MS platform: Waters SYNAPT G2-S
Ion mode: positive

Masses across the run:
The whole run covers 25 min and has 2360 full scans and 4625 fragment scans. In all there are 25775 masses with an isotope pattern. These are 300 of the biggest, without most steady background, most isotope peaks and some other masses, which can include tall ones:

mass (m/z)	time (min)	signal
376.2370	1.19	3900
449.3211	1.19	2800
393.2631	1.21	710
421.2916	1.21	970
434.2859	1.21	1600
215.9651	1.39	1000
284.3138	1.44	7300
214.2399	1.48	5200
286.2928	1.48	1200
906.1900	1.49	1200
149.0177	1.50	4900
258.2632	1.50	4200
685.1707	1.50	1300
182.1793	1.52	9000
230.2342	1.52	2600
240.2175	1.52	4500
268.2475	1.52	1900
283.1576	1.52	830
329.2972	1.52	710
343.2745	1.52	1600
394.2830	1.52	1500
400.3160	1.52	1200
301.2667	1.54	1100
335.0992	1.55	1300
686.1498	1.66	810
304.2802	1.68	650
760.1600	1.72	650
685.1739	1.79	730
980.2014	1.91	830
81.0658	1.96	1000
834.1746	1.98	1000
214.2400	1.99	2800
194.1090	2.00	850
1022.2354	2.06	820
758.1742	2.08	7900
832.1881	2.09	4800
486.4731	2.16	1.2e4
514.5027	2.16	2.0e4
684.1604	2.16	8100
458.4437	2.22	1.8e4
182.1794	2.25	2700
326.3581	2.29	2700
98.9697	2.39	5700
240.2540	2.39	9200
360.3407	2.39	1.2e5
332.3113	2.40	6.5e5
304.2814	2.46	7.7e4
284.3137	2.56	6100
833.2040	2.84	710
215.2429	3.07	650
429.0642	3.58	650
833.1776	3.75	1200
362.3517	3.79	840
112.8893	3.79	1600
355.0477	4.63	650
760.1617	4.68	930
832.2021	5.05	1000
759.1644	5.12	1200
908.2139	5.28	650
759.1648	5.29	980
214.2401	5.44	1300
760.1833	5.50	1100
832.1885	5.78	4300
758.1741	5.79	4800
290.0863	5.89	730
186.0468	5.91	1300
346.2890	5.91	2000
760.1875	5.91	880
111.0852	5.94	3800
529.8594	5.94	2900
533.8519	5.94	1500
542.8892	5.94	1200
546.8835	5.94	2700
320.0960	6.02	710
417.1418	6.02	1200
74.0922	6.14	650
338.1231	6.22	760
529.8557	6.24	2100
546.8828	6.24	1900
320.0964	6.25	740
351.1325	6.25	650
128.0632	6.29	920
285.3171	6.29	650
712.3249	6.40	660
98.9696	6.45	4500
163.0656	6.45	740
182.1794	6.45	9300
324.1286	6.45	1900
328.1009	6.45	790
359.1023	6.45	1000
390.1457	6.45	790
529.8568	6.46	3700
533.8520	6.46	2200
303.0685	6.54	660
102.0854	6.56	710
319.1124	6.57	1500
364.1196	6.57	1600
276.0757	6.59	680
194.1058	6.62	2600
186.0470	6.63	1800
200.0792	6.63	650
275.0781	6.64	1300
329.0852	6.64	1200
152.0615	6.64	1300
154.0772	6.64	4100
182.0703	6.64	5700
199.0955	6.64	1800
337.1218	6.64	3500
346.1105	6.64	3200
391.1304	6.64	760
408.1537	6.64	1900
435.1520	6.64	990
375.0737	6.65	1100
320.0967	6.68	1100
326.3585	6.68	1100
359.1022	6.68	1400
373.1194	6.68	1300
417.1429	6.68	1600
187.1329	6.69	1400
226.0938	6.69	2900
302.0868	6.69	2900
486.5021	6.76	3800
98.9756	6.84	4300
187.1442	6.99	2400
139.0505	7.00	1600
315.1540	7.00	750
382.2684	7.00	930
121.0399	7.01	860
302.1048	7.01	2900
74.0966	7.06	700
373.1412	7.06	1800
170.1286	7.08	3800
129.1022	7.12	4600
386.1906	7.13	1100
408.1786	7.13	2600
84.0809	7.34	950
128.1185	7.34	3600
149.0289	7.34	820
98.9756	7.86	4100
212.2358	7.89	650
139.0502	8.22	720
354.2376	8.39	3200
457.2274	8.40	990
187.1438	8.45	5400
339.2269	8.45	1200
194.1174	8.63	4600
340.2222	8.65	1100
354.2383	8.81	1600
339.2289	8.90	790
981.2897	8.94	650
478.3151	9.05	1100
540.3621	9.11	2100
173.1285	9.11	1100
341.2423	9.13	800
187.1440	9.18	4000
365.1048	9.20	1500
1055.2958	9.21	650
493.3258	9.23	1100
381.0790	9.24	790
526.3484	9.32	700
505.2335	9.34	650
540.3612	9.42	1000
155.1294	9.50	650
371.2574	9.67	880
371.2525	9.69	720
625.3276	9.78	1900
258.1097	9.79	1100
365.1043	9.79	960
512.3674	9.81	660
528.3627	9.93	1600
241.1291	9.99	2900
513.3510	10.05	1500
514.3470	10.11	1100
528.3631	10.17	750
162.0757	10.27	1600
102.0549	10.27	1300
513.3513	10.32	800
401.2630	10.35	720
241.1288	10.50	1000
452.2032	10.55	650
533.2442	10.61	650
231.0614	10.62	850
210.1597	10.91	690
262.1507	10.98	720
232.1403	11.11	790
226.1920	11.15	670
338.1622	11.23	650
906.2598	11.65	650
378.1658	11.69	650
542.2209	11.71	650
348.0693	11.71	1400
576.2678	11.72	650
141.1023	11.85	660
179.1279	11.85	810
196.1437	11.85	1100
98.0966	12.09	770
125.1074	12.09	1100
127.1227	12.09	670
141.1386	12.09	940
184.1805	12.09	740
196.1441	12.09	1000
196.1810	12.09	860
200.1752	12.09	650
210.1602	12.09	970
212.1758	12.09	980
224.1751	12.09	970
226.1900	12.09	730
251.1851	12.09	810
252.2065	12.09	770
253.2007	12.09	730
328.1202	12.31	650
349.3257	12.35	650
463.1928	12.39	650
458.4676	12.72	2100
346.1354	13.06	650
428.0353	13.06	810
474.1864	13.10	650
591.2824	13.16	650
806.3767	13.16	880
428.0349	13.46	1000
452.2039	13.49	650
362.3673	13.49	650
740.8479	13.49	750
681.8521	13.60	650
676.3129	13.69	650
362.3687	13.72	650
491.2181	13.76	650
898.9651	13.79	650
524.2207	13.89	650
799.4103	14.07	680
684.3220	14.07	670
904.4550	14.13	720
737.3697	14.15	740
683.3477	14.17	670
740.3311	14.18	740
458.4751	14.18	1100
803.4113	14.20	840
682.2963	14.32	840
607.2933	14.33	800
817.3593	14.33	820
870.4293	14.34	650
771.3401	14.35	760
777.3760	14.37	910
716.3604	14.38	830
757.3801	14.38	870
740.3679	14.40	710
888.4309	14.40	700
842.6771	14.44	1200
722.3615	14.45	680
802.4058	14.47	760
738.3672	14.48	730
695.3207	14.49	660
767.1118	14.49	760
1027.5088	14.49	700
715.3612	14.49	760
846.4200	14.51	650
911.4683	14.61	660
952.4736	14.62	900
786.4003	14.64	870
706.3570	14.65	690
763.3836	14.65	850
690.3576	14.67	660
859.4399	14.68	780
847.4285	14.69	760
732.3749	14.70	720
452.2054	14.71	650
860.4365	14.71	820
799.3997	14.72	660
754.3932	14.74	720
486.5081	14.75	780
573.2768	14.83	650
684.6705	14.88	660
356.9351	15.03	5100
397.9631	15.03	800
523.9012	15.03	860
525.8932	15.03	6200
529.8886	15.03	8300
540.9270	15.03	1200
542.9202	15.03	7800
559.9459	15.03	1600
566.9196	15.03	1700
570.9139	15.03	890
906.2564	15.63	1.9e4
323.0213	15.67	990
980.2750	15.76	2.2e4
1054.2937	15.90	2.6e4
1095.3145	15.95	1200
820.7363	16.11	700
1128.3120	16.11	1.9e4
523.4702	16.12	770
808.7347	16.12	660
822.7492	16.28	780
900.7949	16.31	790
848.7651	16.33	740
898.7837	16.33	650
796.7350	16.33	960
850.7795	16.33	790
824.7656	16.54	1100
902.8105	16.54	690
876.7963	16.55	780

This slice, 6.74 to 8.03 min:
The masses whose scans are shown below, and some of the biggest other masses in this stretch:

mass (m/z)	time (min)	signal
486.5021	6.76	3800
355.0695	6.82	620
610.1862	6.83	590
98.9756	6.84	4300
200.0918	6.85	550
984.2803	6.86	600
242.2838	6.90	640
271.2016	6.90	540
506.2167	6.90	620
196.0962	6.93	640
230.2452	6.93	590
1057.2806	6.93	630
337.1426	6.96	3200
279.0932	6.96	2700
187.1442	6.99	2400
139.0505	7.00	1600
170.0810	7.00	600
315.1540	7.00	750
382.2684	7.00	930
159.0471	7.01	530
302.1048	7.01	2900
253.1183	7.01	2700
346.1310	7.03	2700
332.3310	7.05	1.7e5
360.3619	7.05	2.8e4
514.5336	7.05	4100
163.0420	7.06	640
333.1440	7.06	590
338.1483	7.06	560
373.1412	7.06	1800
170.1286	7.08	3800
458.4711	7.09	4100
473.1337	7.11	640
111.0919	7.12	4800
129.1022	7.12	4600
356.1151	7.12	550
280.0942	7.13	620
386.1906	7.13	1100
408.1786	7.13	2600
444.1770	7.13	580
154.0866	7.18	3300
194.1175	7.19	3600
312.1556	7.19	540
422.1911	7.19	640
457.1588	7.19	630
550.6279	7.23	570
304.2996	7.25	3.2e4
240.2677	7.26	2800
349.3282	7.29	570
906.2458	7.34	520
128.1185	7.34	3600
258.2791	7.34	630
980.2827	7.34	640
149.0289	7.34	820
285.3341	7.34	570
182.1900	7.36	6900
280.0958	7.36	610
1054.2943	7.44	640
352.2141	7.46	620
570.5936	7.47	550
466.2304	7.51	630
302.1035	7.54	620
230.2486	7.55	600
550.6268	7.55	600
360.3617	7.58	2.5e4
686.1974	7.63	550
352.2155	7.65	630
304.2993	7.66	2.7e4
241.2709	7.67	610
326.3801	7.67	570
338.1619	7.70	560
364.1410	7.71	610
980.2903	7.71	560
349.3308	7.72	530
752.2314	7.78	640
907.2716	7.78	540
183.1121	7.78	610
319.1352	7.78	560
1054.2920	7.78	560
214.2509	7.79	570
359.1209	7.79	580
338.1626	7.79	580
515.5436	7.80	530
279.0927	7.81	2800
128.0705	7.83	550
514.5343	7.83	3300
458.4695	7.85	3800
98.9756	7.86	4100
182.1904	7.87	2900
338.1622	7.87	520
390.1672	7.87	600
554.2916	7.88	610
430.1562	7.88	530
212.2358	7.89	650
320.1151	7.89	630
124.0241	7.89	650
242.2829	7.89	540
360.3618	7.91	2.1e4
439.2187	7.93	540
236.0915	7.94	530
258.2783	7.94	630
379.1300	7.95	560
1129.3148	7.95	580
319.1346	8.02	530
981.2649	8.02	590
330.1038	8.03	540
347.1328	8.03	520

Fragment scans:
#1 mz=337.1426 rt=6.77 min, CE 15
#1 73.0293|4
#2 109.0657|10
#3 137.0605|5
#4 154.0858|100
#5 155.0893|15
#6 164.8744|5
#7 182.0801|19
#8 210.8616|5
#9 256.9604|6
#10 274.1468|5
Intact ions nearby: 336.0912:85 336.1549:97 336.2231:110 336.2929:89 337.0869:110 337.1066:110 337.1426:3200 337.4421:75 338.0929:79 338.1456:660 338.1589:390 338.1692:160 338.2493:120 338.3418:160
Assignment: Ranked ion formulas (unconfirmed): C13H25N2O6S+ 0.13. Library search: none.

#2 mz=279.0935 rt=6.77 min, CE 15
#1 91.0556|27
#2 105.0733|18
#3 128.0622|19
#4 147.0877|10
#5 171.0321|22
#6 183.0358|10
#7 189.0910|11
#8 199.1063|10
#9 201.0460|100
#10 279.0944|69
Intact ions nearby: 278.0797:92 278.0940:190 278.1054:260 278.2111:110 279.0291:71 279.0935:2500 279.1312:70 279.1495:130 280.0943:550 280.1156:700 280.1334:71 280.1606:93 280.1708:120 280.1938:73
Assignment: Mass differences fit C6H6 to 201.0460. Triphenylphosphine oxide, O=P(c1ccccc1)(c1ccccc1)c1ccccc1; C18H15OP, [M+H]+. No standard was run.

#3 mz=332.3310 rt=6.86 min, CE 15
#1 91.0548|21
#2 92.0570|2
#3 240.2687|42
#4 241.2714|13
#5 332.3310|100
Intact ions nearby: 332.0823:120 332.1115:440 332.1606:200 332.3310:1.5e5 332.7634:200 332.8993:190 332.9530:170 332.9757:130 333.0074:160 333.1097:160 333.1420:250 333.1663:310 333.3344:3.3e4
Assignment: Benzyl-dimethyl-tetradecylammonium, CCCCCCCCCCCCCC[N+](C)(C)Cc1ccccc1 or a close isomer (C23H42N, [M]+). Class: Benzene and substituted derivatives.

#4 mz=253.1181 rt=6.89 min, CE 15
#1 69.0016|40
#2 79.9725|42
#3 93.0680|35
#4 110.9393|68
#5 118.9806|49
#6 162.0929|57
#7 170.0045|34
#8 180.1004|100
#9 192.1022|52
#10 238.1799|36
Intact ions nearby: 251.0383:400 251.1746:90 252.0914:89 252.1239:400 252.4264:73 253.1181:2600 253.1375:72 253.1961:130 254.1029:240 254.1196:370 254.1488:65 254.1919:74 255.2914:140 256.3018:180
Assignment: Formula: undetermined. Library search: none.

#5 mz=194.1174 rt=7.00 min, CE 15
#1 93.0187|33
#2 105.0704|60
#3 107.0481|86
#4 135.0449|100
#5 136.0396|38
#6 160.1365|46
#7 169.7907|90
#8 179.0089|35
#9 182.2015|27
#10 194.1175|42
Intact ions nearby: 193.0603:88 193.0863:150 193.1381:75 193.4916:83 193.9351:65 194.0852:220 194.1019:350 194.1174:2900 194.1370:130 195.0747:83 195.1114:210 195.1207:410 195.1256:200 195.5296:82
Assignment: Mass differences fit C3H9N to 135.0449. Best ion formula, uncertain: C11H16NO2+. Much of the strong signal is not assigned to this ion.

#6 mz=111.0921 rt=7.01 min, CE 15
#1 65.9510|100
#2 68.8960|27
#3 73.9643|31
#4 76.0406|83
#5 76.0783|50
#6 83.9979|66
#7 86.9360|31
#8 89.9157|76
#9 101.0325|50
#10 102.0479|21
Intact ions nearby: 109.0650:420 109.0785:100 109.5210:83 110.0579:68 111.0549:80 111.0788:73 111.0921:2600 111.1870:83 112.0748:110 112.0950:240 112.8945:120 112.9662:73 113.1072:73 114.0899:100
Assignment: Formula: undetermined. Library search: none.

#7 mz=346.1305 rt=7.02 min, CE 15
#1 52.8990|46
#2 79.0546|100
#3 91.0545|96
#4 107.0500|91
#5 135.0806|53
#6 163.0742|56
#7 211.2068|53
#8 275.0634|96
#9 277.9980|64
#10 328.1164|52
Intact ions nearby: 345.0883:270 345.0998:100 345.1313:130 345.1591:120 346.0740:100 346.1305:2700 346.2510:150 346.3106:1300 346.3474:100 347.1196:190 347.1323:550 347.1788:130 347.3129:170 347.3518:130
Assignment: Fragments with one fitting formula: 79.0546 C6H7+. Formula: undetermined. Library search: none.

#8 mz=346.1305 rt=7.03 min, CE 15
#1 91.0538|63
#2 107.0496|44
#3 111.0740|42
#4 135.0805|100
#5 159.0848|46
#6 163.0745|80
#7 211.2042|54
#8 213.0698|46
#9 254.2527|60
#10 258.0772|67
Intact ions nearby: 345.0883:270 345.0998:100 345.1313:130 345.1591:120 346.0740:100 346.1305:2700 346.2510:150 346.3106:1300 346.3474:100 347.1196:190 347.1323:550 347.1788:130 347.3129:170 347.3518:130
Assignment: Formula: undetermined. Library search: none.

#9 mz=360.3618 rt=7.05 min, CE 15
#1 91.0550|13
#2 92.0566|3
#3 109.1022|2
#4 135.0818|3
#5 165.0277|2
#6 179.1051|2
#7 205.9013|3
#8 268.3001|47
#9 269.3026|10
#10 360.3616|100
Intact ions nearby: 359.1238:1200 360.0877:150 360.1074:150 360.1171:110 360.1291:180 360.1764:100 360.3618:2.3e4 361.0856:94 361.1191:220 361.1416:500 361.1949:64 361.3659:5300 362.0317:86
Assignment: [M]+ of C25H46N; probably Cetalkonium, CCCCCCCCCCCCCCCC[N+](C)(C)Cc1ccccc1 or a near isomer. This scan alone may not settle the call.

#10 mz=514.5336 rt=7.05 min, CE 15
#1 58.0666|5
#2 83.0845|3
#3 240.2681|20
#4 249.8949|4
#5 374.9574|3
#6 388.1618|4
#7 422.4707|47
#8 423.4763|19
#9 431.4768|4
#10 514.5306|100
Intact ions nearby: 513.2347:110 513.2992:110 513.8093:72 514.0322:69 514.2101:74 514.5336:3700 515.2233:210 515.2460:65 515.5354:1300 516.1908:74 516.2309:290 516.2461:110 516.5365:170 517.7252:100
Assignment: Best ion formula, uncertain: C36H68N+.
Candidates for C36H68N [M]+, with the chance of each: benzyl-methyl-di(tetradecyl)azanium, CCCCCCCCCCCCCC[N+](C)(CCCCCCCCCCCCCC)Cc1ccccc1: 0.29 | something else: 0.71

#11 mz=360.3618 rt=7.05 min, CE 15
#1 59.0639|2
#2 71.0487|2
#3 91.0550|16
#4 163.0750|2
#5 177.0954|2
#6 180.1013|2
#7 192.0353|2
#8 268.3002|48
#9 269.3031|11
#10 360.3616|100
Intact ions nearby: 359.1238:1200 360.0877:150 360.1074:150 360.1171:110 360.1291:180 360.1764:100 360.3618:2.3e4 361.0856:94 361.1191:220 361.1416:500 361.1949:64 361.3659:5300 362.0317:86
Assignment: [M]+ of C25H46N; probably Cetalkonium, CCCCCCCCCCCCCCCC[N+](C)(C)Cc1ccccc1 or a near isomer. This scan alone may not settle the call.

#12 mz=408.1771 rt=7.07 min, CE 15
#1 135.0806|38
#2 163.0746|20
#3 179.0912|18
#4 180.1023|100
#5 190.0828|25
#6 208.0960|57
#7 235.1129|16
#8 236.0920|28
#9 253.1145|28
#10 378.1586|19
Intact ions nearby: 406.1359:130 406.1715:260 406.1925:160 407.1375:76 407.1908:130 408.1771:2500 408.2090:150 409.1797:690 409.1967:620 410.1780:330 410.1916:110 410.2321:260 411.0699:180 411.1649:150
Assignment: Ranked ion formulas (unconfirmed): C19H26N3O7+ 0.12. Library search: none.

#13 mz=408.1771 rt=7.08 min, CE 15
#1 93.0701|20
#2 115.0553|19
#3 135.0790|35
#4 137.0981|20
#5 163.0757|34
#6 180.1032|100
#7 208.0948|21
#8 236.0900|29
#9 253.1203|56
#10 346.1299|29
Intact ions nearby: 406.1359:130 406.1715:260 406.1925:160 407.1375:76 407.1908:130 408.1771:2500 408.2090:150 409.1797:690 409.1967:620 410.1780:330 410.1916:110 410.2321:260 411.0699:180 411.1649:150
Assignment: Fragments with one fitting formula: 93.0701 C7H9+. Formula: undetermined. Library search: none.

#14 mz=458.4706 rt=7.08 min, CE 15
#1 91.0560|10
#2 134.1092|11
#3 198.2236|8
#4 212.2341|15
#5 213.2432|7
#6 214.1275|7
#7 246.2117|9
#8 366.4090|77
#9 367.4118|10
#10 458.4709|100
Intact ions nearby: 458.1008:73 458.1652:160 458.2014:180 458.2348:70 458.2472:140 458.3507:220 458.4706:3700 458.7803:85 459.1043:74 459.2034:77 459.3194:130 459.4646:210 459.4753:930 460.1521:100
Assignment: Tentatively benzyl-didodecyl-methylazanium, CCCCCCCCCCCC[N+](C)(CCCCCCCCCCCC)Cc1ccccc1 or a related isomer (C32H60N, [M]+). Class: Benzene and substituted derivatives.

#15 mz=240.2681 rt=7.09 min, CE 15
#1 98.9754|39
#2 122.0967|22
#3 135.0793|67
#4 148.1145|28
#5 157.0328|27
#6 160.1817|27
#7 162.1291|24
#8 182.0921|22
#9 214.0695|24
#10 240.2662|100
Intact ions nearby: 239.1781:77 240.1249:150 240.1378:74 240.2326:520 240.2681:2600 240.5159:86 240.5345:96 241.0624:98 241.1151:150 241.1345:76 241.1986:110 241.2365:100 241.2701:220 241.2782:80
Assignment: Best ion formula, uncertain: C16H34N+. Possibly formed in the source. Much of the strong signal is not assigned to this ion.

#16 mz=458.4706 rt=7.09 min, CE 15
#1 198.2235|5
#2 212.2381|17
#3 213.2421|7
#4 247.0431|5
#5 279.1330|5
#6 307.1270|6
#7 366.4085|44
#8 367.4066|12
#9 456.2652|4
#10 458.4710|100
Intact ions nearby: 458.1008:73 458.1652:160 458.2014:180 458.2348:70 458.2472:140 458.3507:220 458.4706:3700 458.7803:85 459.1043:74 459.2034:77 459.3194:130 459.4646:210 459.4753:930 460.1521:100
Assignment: C32H60N+; most likely C32H60N as [M]+. No structure assigned.
Candidates for C32H60N [M]+, with the chance of each: benzyl-didodecyl-methylazanium, CCCCCCCCCCCC[N+](C)(CCCCCCCCCCCC)Cc1ccccc1: 0.47 | benzyl-propyl-di(undecyl)azanium, CCCCCCCCCCC[N+](CCC)(CCCCCCCCCCC)Cc1ccccc1: 0.05 | something else: 0.48

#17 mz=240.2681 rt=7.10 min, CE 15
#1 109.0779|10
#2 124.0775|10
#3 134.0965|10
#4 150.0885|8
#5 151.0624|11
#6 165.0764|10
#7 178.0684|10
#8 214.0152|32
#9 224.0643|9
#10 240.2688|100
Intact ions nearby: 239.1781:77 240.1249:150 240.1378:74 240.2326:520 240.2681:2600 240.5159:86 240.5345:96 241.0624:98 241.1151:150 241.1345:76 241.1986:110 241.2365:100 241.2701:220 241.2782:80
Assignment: Composition C16H34N+; not identified further. Possibly formed in the source.

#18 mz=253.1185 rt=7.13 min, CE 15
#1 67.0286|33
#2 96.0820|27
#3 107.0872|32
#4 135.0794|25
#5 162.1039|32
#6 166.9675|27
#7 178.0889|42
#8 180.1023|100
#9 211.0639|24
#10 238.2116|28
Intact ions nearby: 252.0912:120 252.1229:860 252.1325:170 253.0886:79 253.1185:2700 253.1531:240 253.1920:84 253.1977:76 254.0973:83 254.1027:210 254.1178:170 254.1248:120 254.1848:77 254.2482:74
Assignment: Fragments with one fitting formula: 96.0820 C6H10N+, 67.0286 C3H3N2+. Formula: undetermined. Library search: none.

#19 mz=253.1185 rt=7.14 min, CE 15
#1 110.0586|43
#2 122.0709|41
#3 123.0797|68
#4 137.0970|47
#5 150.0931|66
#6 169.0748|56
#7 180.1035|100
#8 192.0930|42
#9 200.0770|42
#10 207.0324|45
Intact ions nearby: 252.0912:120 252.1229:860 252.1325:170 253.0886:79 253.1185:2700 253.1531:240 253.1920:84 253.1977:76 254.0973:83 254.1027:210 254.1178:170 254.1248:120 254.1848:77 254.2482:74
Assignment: Formula: undetermined. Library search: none.

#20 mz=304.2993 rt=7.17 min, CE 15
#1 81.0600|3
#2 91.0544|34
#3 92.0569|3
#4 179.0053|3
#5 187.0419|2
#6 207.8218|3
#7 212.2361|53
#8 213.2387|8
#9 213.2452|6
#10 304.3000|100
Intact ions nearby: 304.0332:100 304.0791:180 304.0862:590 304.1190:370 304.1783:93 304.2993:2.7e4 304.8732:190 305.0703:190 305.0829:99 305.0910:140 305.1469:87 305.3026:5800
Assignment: [M]+ of C21H38N; probably Benzododecinium, CCCCCCCCCCCC[N+](C)(C)Cc1ccccc1 or a near isomer. Class: Benzene and substituted derivatives. This scan alone may not settle the call.

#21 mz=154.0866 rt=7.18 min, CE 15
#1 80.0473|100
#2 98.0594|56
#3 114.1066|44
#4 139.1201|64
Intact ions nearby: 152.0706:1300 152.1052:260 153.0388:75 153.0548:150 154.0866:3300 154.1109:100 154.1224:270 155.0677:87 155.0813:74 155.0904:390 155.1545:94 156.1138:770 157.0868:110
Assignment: Best ion formula, uncertain: C8H12NO2+. This scan alone may not settle the call.

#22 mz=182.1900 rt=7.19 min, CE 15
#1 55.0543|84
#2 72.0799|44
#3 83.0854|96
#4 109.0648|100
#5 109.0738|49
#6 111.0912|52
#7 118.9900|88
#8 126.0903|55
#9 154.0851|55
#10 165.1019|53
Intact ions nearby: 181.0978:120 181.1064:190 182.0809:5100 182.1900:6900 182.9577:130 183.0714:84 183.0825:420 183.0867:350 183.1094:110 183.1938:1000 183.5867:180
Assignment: Best ion formula, uncertain: C12H24N+. Much of the strong signal is not assigned to this ion.

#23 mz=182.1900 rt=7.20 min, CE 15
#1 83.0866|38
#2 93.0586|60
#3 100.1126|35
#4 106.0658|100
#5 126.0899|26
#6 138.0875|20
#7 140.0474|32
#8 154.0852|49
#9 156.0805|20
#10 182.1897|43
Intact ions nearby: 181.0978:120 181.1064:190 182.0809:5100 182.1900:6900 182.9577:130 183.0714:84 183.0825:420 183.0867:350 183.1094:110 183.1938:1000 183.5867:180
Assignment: Best ion formula, uncertain: C12H24N+. Much of the strong signal is not assigned to this ion.

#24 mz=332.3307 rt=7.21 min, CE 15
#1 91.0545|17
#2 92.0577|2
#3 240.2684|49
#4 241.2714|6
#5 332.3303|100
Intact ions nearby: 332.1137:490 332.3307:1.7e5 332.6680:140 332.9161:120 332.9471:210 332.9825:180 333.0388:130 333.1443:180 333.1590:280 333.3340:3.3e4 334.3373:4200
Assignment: Benzyl-dimethyl-tetradecylammonium, CCCCCCCCCCCCCC[N+](C)(C)Cc1ccccc1 or a close isomer (C23H42N, [M]+). Class: Benzene and substituted derivatives.

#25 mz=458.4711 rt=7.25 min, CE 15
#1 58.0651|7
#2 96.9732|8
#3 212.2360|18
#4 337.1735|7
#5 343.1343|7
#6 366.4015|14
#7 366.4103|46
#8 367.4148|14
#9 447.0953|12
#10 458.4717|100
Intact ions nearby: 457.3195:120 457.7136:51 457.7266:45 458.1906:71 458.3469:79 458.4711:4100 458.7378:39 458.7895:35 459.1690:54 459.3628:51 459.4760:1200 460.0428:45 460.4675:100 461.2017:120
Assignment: C32H60N+; most likely C32H60N as [M]+. No structure assigned.

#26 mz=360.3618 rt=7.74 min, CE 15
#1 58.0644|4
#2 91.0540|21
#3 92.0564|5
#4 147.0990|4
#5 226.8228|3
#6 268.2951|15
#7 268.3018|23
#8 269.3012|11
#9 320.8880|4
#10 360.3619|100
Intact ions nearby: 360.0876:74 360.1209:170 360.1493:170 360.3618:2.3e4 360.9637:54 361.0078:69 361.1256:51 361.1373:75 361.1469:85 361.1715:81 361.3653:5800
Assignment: Tentatively Cetalkonium, CCCCCCCCCCCCCCCC[N+](C)(C)Cc1ccccc1 or a related isomer (C25H46N, [M]+).

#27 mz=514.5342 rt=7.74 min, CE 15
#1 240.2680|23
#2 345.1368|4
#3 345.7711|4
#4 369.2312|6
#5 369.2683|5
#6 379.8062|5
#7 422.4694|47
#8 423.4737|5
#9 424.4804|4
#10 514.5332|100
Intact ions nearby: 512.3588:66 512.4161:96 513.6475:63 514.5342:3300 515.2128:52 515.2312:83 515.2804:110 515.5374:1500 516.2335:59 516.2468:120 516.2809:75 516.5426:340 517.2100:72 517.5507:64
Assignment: Best ion formula, uncertain: C36H68N+.
Candidates for C36H68N [M]+, with the chance of each: benzyl-methyl-di(tetradecyl)azanium, CCCCCCCCCCCCCC[N+](C)(CCCCCCCCCCCCCC)Cc1ccccc1: 0.37 | something else: 0.63

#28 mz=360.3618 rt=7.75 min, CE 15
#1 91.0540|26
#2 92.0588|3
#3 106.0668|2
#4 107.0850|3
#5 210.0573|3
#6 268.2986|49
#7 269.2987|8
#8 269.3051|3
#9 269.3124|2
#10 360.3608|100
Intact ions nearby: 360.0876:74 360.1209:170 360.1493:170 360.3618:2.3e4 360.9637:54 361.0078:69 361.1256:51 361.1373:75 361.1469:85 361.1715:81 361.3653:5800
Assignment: Tentatively Cetalkonium, CCCCCCCCCCCCCCCC[N+](C)(C)Cc1ccccc1 or a related isomer (C25H46N, [M]+). This scan alone may not settle the call.

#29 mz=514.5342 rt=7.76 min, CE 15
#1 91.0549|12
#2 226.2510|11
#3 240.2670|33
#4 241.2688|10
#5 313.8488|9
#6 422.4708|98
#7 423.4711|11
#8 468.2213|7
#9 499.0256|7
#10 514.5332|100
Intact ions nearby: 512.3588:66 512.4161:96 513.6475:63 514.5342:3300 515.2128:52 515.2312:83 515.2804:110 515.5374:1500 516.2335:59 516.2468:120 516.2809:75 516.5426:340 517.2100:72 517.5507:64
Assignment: Mass differences fit C3H9NO2 to 423.4711. Ranked ion formulas (unconfirmed): C36H68N+ 0.37. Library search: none.

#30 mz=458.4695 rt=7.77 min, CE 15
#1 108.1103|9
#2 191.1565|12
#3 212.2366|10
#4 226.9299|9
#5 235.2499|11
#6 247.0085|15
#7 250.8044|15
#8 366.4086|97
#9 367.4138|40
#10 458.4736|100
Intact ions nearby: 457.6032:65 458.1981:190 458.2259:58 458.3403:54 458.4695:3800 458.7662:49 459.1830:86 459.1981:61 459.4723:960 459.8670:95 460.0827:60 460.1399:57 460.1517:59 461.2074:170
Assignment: C32H60N+; most likely C32H60N as [M]+. No structure assigned.
Candidates, with the chance of each: benzyl-didodecyl-methylazanium, CCCCCCCCCCCC[N+](C)(CCCCCCCCCCCC)Cc1ccccc1 as [M]+: 0.45 | N-benzyl-N-methyltetracosan-1-amine, CCCCCCCCCCCCCCCCCCCCCCCCN(C)Cc1ccccc1 as [M+H]+: 0.04 | something else: 0.51

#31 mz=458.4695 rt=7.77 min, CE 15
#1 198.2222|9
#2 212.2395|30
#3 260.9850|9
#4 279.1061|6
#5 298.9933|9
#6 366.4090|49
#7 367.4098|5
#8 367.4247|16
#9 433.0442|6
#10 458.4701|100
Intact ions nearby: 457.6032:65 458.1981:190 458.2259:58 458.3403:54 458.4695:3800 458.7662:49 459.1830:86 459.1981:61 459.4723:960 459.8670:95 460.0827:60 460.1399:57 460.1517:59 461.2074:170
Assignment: C32H60N+; most likely C32H60N as [M]+. No structure assigned.
Candidates for C32H60N [M]+, with the chance of each: benzyl-didodecyl-methylazanium, CCCCCCCCCCCC[N+](C)(CCCCCCCCCCCC)Cc1ccccc1: 0.38 | benzyl-dimethyl-tricosylazanium, CCCCCCCCCCCCCCCCCCCCCCC[N+](C)(C)Cc1ccccc1: 0.14 | something else: 0.48

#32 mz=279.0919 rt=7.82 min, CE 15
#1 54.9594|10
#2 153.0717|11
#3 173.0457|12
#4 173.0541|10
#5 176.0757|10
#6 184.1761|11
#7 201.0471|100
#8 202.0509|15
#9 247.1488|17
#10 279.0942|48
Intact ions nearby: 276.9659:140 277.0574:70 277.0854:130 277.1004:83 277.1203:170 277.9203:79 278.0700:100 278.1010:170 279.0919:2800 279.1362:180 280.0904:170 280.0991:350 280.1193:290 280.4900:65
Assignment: Mass differences fit C6H6 to 201.0471. [M+H]+ of C18H15OP; best candidate, uncertain: Triphenylphosphine oxide, O=P(c1ccccc1)(c1ccccc1)c1ccccc1. Class: Benzene and substituted derivatives.
Candidates for C18H15OP [M+H]+, with the chance of each: Triphenylphosphine oxide, O=P(c1ccccc1)(c1ccccc1)c1ccccc1: 0.62 | something else: 0.38

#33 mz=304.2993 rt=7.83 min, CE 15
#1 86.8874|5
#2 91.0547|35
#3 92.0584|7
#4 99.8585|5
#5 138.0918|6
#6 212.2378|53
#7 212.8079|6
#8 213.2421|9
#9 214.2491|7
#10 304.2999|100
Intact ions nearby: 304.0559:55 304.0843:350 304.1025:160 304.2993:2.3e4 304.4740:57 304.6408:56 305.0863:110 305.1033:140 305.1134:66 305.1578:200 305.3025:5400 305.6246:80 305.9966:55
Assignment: Tentatively Benzododecinium, CCCCCCCCCCCC[N+](C)(C)Cc1ccccc1 or a related isomer (C21H38N, [M]+). Class: Benzene and substituted derivatives.

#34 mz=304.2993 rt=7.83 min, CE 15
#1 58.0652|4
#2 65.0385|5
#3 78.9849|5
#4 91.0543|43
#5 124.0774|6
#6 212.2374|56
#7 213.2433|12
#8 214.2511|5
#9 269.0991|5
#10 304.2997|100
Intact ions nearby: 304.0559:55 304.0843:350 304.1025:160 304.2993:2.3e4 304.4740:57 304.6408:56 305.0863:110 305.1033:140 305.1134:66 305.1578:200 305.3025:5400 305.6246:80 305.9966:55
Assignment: [M]+ of C21H38N; probably Benzododecinium, CCCCCCCCCCCC[N+](C)(C)Cc1ccccc1 or a near isomer. Class: Benzene and substituted derivatives.
Candidates for C21H38N [M]+, with the chance of each: Benzododecinium, CCCCCCCCCCCC[N+](C)(C)Cc1ccccc1: 0.44 | something else: 0.56

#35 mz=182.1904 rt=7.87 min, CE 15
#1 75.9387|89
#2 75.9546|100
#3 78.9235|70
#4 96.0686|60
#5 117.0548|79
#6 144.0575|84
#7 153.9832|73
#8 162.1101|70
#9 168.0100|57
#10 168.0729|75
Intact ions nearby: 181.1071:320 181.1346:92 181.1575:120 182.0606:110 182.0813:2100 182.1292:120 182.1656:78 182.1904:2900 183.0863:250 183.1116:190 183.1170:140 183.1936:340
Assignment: Best ion formula, uncertain: C12H24N+. Much of the strong signal is not assigned to this ion. The spectrum may be mixed.

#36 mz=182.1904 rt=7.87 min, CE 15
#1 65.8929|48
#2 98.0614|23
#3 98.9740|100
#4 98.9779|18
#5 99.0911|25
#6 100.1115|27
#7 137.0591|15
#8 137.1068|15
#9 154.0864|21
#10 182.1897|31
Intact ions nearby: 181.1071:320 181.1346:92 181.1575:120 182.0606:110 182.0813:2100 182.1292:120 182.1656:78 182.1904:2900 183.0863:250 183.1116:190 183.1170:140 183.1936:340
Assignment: Best ion formula, uncertain: C12H24N+. Much of the strong signal is not assigned to this ion. The spectrum may be mixed.

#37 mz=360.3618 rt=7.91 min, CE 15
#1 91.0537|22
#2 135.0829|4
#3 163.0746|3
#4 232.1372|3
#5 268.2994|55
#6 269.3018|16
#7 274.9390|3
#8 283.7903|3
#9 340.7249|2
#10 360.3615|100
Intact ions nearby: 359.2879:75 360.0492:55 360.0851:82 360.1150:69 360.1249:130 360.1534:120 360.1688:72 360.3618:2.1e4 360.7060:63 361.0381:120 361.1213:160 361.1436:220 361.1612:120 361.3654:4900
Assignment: Tentatively Cetalkonium, CCCCCCCCCCCCCCCC[N+](C)(C)Cc1ccccc1 or a related isomer (C25H46N, [M]+). This scan alone may not settle the call.

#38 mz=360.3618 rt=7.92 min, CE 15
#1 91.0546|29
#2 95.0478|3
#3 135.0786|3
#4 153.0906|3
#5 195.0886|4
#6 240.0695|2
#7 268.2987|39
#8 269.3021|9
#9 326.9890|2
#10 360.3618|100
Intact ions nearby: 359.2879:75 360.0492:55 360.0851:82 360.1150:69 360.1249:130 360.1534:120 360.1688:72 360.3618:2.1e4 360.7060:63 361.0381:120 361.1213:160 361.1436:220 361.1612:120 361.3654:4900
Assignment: Tentatively Cetalkonium, CCCCCCCCCCCCCCCC[N+](C)(C)Cc1ccccc1 or a related isomer (C25H46N, [M]+). Class: Benzene and substituted derivatives. This scan alone may not settle the call.

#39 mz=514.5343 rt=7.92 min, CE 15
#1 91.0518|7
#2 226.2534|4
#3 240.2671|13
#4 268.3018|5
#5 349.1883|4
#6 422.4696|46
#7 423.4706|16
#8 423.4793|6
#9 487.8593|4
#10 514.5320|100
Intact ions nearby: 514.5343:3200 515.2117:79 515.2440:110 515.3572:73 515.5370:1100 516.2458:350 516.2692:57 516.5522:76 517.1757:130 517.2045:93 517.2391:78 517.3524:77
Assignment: Best ion formula, uncertain: C36H68N+.
Candidates for C36H68N [M]+, with the chance of each: benzyl-methyl-di(tetradecyl)azanium, CCCCCCCCCCCCCC[N+](C)(CCCCCCCCCCCCCC)Cc1ccccc1: 0.37 | something else: 0.63

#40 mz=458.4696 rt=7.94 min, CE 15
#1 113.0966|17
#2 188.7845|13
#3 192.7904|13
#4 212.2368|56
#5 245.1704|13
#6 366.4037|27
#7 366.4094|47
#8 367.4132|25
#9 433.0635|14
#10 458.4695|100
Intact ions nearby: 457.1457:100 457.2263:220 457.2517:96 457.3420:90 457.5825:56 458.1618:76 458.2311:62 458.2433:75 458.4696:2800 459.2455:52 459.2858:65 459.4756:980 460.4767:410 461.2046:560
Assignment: Tentatively benzyl-didodecyl-methylazanium, CCCCCCCCCCCC[N+](C)(CCCCCCCCCCCC)Cc1ccccc1 or a related isomer (C32H60N, [M]+).

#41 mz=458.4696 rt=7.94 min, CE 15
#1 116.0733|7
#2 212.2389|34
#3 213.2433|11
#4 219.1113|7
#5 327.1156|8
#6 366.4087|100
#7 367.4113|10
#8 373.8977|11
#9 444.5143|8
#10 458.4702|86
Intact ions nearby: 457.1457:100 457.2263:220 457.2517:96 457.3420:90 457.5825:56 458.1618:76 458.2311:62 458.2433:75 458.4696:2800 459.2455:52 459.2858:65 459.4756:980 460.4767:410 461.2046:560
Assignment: C32H60N+; most likely C32H60N as [M]+. No structure assigned.
Candidates for C32H60N [M]+, with the chance of each: benzyl-didodecyl-methylazanium, CCCCCCCCCCCC[N+](C)(CCCCCCCCCCCC)Cc1ccccc1: 0.38 | benzyl-dimethyl-tricosylazanium, CCCCCCCCCCCCCCCCCCCCCCC[N+](C)(C)Cc1ccccc1: 0.15 | something else: 0.47

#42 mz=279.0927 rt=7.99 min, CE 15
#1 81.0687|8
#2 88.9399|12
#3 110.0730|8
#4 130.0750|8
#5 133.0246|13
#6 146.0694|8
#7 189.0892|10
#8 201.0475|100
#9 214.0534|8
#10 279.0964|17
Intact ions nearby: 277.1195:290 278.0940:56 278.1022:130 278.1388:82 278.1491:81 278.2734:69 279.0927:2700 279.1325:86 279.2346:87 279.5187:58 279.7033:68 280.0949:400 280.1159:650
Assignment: Mass differences fit C6H6 to 201.0475. [M+H]+ of C18H15OP; best candidate, uncertain: Triphenylphosphine oxide, O=P(c1ccccc1)(c1ccccc1)c1ccccc1. Class: Benzene and substituted derivatives.
Candidates for C18H15OP [M+H]+, with the chance of each: Triphenylphosphine oxide, O=P(c1ccccc1)(c1ccccc1)c1ccccc1: 0.62 | something else: 0.38

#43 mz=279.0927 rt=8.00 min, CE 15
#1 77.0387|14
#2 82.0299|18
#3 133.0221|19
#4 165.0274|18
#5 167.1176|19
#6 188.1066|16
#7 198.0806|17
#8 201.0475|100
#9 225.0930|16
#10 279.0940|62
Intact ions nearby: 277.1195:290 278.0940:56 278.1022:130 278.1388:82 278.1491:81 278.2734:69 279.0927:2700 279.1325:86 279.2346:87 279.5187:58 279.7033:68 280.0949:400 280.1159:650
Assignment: Mass differences fit C6H6 to 201.0475. [M+H]+ of C18H15OP; best candidate, uncertain: Triphenylphosphine oxide, O=P(c1ccccc1)(c1ccccc1)c1ccccc1.

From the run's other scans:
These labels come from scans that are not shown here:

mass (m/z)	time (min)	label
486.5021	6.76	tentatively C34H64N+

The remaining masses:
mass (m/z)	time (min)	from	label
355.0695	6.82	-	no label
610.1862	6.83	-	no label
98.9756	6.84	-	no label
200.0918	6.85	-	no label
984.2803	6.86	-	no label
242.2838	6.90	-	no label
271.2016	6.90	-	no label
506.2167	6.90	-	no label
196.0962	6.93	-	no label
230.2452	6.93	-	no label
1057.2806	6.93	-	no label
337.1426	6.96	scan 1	no label
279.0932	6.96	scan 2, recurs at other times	likely Triphenylphosphine oxide, C18H15OP [M+H]+, usually a lab contaminant (perhaps background, or a peak's tail)
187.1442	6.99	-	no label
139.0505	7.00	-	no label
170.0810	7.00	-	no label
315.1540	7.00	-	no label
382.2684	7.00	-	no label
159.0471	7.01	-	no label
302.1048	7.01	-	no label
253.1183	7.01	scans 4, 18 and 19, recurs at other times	no label (perhaps background, or a peak's tail)
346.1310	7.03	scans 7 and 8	no label
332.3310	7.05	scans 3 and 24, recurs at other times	Benzyl-dimethyl-tetradecylammonium or an isomer, C23H42N [M]+, usually a lab contaminant (perhaps background, or a peak's tail)
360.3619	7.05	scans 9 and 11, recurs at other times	likely Cetalkonium or an isomer, C25H46N [M]+, usually a lab contaminant (perhaps background, or a peak's tail)
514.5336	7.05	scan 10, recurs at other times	tentatively C36H68N+ (perhaps background, or a peak's tail)
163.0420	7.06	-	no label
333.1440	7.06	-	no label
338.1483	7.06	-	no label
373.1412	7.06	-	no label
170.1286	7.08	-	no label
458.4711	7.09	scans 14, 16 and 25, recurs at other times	tentatively benzyl-didodecyl-methylazanium or an isomer, C32H60N [M]+, usually a lab contaminant (perhaps background, or a peak's tail)
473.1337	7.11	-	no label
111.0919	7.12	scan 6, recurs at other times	no label (perhaps background, or a peak's tail)
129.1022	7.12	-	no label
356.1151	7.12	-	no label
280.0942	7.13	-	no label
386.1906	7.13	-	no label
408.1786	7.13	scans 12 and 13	no label
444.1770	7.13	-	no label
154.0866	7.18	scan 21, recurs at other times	tentatively C8H12NO2+ (perhaps background, or a peak's tail)
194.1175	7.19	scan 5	tentatively C11H16NO2+ (the spectrum may be mixed)
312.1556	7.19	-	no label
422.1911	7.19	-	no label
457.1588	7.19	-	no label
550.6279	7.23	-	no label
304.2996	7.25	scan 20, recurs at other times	likely Benzododecinium or an isomer, C21H38N [M]+, usually a lab contaminant (perhaps background, or a peak's tail)
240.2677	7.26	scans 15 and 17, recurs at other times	tentatively C16H34N+ (the spectrum may be mixed) (perhaps background, or a peak's tail)
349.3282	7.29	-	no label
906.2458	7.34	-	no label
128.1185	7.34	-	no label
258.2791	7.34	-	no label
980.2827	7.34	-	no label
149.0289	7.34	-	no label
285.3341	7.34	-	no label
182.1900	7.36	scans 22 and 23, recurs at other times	tentatively C12H24N+ (the spectrum may be mixed) (perhaps background, or a peak's tail)
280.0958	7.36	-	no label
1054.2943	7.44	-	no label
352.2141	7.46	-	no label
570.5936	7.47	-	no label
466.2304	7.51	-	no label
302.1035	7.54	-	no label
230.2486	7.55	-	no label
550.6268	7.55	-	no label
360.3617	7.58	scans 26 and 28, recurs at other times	tentatively Cetalkonium or an isomer, C25H46N [M]+, usually a lab contaminant (perhaps background, or a peak's tail)
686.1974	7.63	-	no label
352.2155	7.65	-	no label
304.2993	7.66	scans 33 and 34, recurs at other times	likely Benzododecinium or an isomer, C21H38N [M]+, usually a lab contaminant (perhaps background, or a peak's tail)
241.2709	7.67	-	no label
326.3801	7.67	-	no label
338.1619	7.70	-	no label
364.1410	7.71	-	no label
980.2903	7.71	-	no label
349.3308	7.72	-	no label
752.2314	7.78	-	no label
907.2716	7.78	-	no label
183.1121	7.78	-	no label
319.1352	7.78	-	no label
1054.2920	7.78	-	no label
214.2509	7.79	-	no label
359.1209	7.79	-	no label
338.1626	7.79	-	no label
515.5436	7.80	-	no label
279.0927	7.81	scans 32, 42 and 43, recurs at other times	tentatively Triphenylphosphine oxide, C18H15OP [M+H]+, usually a lab contaminant (perhaps background, or a peak's tail)
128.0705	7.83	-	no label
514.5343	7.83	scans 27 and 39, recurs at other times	tentatively C36H68N+ (perhaps background, or a peak's tail)
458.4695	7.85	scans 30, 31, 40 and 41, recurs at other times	tentatively benzyl-didodecyl-methylazanium or an isomer, C32H60N [M]+, usually a lab contaminant (perhaps background, or a peak's tail)
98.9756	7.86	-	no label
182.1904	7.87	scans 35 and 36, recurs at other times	tentatively C12H24N+ (the spectrum may be mixed) (perhaps background, or a peak's tail)
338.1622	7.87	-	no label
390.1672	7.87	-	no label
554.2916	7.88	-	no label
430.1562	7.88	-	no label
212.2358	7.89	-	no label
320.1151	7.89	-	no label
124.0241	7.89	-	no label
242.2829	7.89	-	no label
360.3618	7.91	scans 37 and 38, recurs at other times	tentatively Cetalkonium or an isomer, C25H46N [M]+, usually a lab contaminant (perhaps background, or a peak's tail)
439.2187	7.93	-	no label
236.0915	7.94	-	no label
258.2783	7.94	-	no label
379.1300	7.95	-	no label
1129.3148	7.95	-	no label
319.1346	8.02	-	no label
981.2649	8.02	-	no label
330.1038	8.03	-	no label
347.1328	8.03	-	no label